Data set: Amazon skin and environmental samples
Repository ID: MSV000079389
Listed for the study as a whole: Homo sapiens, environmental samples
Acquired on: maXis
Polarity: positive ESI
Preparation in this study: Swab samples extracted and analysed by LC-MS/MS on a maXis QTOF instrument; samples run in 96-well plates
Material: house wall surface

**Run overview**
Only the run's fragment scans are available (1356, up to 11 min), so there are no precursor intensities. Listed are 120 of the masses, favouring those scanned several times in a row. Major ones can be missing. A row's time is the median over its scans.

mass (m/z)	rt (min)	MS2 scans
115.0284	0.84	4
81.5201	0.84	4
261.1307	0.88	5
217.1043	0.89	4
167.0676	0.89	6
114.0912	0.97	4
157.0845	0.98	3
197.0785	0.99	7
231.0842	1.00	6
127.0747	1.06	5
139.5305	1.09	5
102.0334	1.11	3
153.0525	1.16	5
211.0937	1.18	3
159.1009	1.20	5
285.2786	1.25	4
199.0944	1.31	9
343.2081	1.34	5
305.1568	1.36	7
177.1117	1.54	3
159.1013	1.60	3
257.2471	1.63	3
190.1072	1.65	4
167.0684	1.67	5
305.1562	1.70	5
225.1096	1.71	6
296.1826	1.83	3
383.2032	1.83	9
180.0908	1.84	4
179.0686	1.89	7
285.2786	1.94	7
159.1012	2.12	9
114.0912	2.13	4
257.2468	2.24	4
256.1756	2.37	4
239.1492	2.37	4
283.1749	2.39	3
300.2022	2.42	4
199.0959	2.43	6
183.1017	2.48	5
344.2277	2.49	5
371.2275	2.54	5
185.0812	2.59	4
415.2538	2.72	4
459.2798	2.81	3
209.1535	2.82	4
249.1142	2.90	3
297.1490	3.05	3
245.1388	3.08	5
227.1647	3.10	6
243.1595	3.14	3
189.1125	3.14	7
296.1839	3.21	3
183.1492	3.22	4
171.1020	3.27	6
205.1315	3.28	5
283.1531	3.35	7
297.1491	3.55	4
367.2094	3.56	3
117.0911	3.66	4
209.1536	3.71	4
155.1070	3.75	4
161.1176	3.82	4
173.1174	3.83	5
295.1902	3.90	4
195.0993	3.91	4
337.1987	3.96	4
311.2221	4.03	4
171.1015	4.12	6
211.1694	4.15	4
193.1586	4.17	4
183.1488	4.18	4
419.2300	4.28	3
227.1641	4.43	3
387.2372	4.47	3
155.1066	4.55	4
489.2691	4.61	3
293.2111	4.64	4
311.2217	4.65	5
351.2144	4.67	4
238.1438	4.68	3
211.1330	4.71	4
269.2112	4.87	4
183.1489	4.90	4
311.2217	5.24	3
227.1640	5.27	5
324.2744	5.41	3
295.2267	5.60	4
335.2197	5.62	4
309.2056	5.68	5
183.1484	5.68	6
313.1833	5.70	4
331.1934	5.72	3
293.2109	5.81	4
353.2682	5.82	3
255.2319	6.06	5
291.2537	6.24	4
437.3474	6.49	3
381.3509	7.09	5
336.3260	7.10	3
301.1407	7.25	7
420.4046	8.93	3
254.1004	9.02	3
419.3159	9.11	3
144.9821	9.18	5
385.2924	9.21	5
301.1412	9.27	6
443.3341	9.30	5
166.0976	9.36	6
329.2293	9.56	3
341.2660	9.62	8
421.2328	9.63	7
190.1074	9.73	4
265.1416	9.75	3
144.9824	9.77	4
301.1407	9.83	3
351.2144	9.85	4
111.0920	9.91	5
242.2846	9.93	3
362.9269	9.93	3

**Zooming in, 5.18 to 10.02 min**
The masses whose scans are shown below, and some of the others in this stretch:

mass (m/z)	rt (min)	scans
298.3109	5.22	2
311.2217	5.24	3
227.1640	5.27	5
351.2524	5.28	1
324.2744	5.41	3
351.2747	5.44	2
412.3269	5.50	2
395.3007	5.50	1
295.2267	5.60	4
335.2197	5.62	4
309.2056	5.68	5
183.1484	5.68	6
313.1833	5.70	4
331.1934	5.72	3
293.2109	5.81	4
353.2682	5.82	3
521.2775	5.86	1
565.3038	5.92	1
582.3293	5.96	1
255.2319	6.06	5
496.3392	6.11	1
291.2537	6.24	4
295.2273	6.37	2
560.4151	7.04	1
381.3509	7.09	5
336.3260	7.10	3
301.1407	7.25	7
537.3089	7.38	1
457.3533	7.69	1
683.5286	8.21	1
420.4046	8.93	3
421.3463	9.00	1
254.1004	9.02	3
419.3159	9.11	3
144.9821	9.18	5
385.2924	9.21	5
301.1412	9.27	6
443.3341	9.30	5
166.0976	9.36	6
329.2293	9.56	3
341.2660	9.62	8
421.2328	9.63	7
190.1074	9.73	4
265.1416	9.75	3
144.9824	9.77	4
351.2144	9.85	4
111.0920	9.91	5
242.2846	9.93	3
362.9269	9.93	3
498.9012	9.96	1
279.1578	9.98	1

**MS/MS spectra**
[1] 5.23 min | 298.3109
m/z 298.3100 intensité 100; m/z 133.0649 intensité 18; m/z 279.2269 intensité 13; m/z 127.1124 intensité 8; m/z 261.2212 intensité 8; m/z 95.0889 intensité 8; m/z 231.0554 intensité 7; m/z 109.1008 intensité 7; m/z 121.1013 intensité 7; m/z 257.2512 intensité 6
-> Ion formula probably C19H40NO+.

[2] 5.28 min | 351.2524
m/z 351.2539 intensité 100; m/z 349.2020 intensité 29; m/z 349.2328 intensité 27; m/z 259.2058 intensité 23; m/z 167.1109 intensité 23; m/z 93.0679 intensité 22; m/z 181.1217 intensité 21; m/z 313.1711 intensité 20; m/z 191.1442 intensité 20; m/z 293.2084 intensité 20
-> Ion formula probably C21H35O4+. The call may need more than this one scan. Much of the strong signal is not assigned to this ion.

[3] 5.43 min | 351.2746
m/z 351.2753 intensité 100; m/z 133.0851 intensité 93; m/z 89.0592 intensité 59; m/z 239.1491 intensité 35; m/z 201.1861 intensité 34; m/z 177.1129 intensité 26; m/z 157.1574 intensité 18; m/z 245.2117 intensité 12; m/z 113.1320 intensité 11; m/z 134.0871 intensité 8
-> Likely formula C18H38O6 ([M+H]+, ion C18H39O6+). Class: Organooxygen compounds.
Fragment ions: 89.0592 = C4H9O2+; 113.1320 = C8H17+; 133.0851 = C6H13O3+; 177.1129 = C8H17O4+; 201.1861 = C12H25O2+; 239.1491 = C10H23O6+; 245.2117 = C14H29O3+; 351.2753 = precursor
Ranked candidates for C18H38O6 [M+H]+: 3,6,9,12,15-Pentaoxatricosan-1-ol, CCCCCCCCOCCOCCOCCOCCOCCO, p=0.27; none of these, p=0.73

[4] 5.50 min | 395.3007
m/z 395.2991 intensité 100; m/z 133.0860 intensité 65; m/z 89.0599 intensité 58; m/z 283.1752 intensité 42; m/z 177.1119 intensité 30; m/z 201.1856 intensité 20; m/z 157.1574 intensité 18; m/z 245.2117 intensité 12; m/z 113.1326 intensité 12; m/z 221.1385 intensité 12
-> Likely formula C20H42O7 ([M+H]+, ion C20H43O7+). Class: Organooxygen compounds.
Fragment ions: 89.0599 = C4H9O2+; 113.1326 = C8H17+; 133.0860 = C6H13O3+; 177.1119 = C8H17O4+; 201.1856 = C12H25O2+; 221.1385 = C10H21O5+; 245.2117 = C14H29O3+; 283.1752 = C12H27O7+; 395.2991 = precursor
Ranked candidates for C20H42O7 [M+H]+: CCCCCCCCOCCOCCOCCOCCOCCOCCO, p=0.27; none of these, p=0.73

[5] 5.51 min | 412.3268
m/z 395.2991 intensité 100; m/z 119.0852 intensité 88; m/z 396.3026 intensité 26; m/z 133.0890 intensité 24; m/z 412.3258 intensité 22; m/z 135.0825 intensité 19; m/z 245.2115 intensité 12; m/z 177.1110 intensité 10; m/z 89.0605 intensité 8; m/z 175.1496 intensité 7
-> Elutes with scan 4, and together they fit one molecule, C20H42O7, as [M+H]+ there and [M+NH4]+ here. That would make the ion C20H46NO7+.
Fragment ions: 89.0605 = C4H9O2+; 119.0852 = C9H11+; 177.1110 = C8H17O4+; 395.2991 = C20H43O7+; 412.3258 = precursor

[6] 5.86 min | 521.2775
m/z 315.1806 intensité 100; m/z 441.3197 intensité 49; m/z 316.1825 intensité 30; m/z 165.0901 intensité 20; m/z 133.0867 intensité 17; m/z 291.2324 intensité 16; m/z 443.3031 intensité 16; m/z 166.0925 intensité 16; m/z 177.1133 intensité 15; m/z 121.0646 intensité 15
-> Ion formula probably C29H37N4O5+. The call may need more than this one scan.
Fragment ions: 121.0646 = C8H9O+; 291.2324 = C19H31O2+; 315.1806 = C17H23N4O2+

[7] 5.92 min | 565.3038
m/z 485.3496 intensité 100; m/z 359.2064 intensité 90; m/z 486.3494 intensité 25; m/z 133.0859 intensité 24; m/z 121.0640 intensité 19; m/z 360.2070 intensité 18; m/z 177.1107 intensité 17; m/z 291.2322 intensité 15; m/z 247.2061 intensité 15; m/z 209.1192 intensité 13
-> No confident match or formula.

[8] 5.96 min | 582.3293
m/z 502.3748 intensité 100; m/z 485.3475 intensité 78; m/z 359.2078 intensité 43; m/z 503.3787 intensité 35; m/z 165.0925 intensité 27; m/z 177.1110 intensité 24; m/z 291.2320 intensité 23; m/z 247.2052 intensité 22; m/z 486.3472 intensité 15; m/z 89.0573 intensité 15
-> Unassigned.

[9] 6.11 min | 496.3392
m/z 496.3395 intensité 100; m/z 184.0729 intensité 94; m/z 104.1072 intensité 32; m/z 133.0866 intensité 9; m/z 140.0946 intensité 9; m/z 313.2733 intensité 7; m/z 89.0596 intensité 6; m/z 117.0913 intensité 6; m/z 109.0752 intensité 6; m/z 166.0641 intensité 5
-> LPC 16:0, C24H50NO7P, [M+H]+; lysophosphatidylcholine by its class-specific fragments. Branching and the place of the chain on the backbone are not determined.
Fragment ions: 104.1072 = C5H14NO+; 117.0913 = C6H13O2+; 166.0641 = C12H8N+; 184.0729 = C5H15NO4P+; 313.2733 = C19H37O3+; 496.3395 = precursor

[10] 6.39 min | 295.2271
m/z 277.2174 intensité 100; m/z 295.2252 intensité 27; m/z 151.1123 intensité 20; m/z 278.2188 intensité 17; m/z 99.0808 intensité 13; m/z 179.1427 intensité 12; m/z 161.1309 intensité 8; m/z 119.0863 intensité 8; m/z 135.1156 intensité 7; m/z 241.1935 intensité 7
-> Likely formula C18H30O3 ([M+H]+, ion C18H31O3+).
Fragment ions: 99.0808 = C6H11O+; 119.0863 = C9H11+; 151.1123 = C10H15O+; 179.1427 = C12H19O+; 277.2174 = C18H29O2+; 295.2252 = precursor

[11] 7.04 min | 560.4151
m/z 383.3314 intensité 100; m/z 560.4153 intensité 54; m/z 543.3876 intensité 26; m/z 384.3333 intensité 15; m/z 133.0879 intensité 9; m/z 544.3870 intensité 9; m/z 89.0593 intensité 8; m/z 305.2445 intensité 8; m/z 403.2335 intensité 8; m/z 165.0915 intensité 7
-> Losses from the precursor: NH3 to 543.3876. Low-mass fragments fit 89.0593 C4H9O2+.

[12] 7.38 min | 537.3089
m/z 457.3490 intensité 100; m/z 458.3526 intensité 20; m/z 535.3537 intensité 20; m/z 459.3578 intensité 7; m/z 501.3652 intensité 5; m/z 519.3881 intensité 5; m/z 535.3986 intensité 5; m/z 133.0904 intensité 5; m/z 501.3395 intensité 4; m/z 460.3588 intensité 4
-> Tentatively CCCCCCCCCCCCCCOCCOCCOCCOCCOCCOS(=O)(=O)O or a related isomer (C24H50O9S, [M+Na]+). This ion alone may not settle the call.
Fragment ions: 457.3490 = C24H50NaO6+

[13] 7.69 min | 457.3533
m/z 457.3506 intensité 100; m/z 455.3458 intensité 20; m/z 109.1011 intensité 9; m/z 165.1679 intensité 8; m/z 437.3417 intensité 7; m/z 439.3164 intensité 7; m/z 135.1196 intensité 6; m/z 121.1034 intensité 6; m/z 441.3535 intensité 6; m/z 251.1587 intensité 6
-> Low-mass fragments fit 109.1011 C8H13+.

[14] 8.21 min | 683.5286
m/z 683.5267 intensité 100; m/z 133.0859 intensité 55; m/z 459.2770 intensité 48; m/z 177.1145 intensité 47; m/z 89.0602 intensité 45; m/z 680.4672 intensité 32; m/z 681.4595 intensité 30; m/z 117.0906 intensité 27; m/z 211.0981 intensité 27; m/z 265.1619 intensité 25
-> Ion formula probably C36H75O11+.

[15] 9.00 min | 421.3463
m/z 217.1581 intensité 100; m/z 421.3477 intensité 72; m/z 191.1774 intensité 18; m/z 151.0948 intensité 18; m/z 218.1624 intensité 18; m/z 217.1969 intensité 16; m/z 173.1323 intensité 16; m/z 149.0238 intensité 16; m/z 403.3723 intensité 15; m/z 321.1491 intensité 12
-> Ion formula probably C30H45O+.
Fragment ions: 173.1323 = C13H17+; 217.1581 = C15H21O+; 421.3477 = precursor
Ranked candidates: CC(C)C1C(O)CC2(C)CCC3(C)C(=CCC4C5(C)C=CC(=O)C(C)(C)C5CCC43C)C12 as [M+H-H2O]+, p=0.10; C=C1CCC2(C)CCC3(C)C(=CCC4C5(C)CCC(=O)C(C)(C)C5C=CC43C)C2C1C as [M+H]+, p=0.07; none of these, p=0.83

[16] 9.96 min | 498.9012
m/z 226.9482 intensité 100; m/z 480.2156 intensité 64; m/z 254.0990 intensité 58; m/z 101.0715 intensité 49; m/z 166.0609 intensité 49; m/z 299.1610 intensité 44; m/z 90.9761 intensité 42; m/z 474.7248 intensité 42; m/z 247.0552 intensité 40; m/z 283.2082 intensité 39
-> Low-mass fragments fit 101.0715 C4H9N2O+.

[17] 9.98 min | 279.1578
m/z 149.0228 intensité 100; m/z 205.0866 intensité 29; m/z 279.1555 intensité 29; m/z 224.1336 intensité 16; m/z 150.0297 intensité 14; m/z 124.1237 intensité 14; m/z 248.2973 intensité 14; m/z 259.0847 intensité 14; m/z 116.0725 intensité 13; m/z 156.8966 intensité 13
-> Ion formula probably C16H23O4+. A better scan would help confirm this. Much of the strong signal is not assigned to this ion.

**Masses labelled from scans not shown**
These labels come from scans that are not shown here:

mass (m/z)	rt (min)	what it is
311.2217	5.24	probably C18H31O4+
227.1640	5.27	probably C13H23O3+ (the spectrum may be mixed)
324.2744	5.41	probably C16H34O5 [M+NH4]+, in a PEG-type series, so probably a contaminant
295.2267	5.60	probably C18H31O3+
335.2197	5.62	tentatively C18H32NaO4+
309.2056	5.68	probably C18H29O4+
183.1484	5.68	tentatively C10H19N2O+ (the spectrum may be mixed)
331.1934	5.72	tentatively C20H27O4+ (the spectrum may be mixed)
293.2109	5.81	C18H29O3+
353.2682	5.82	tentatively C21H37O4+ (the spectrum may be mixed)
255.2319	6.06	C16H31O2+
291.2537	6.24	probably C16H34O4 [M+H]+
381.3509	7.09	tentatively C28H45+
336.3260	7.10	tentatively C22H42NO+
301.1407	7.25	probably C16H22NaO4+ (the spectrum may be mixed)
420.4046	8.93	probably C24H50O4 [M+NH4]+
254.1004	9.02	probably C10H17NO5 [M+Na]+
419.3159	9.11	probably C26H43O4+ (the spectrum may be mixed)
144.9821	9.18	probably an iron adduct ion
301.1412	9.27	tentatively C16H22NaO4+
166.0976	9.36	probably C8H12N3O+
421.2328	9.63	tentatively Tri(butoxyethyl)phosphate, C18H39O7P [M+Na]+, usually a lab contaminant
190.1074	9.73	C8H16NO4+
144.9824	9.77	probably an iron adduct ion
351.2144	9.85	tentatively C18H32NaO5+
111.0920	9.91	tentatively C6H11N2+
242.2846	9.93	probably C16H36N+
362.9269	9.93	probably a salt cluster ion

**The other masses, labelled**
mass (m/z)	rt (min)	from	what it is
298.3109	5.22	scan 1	tentatively C19H40NO+
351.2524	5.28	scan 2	tentatively C21H35O4+ (the spectrum may be mixed)
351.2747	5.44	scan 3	probably C18H38O6 [M+H]+, in a PEG-type series, so probably a contaminant
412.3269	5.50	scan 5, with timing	probably [M+NH4]+ of the molecule that gives 395.3007 (C20H42O7), in a PEG-type series, so probably a contaminant
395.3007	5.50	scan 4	probably C20H42O7 [M+H]+, in a PEG-type series, so probably a contaminant
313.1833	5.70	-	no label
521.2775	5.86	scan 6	tentatively C29H37N4O5+
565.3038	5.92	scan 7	no label
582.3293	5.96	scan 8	no label
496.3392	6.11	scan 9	LPC 16:0, C24H50NO7P [M+H]+
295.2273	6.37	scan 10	probably C18H30O3 [M+H]+
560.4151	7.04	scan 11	no label
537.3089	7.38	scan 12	tentatively CCCCCCCCCCCCCCOCCOCCOCCOCCOCCOS(=O)(=O)O or an isomer, C24H50O9S [M+Na]+, usually a lab contaminant
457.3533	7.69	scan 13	no label
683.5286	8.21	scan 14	tentatively C36H75O11+
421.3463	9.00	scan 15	tentatively C30H45O+
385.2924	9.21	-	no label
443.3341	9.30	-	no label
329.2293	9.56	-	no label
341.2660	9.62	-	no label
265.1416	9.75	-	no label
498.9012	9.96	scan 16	no label
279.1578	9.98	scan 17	tentatively C16H23O4+ (the spectrum may be mixed)

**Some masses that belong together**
- At 5.50 min, 2 masses probably come from one molecule, C20H42O7, in a PEG-type series, so probably a contaminant: 395.3007 [M+H]+ and 412.3269 [M+NH4]+.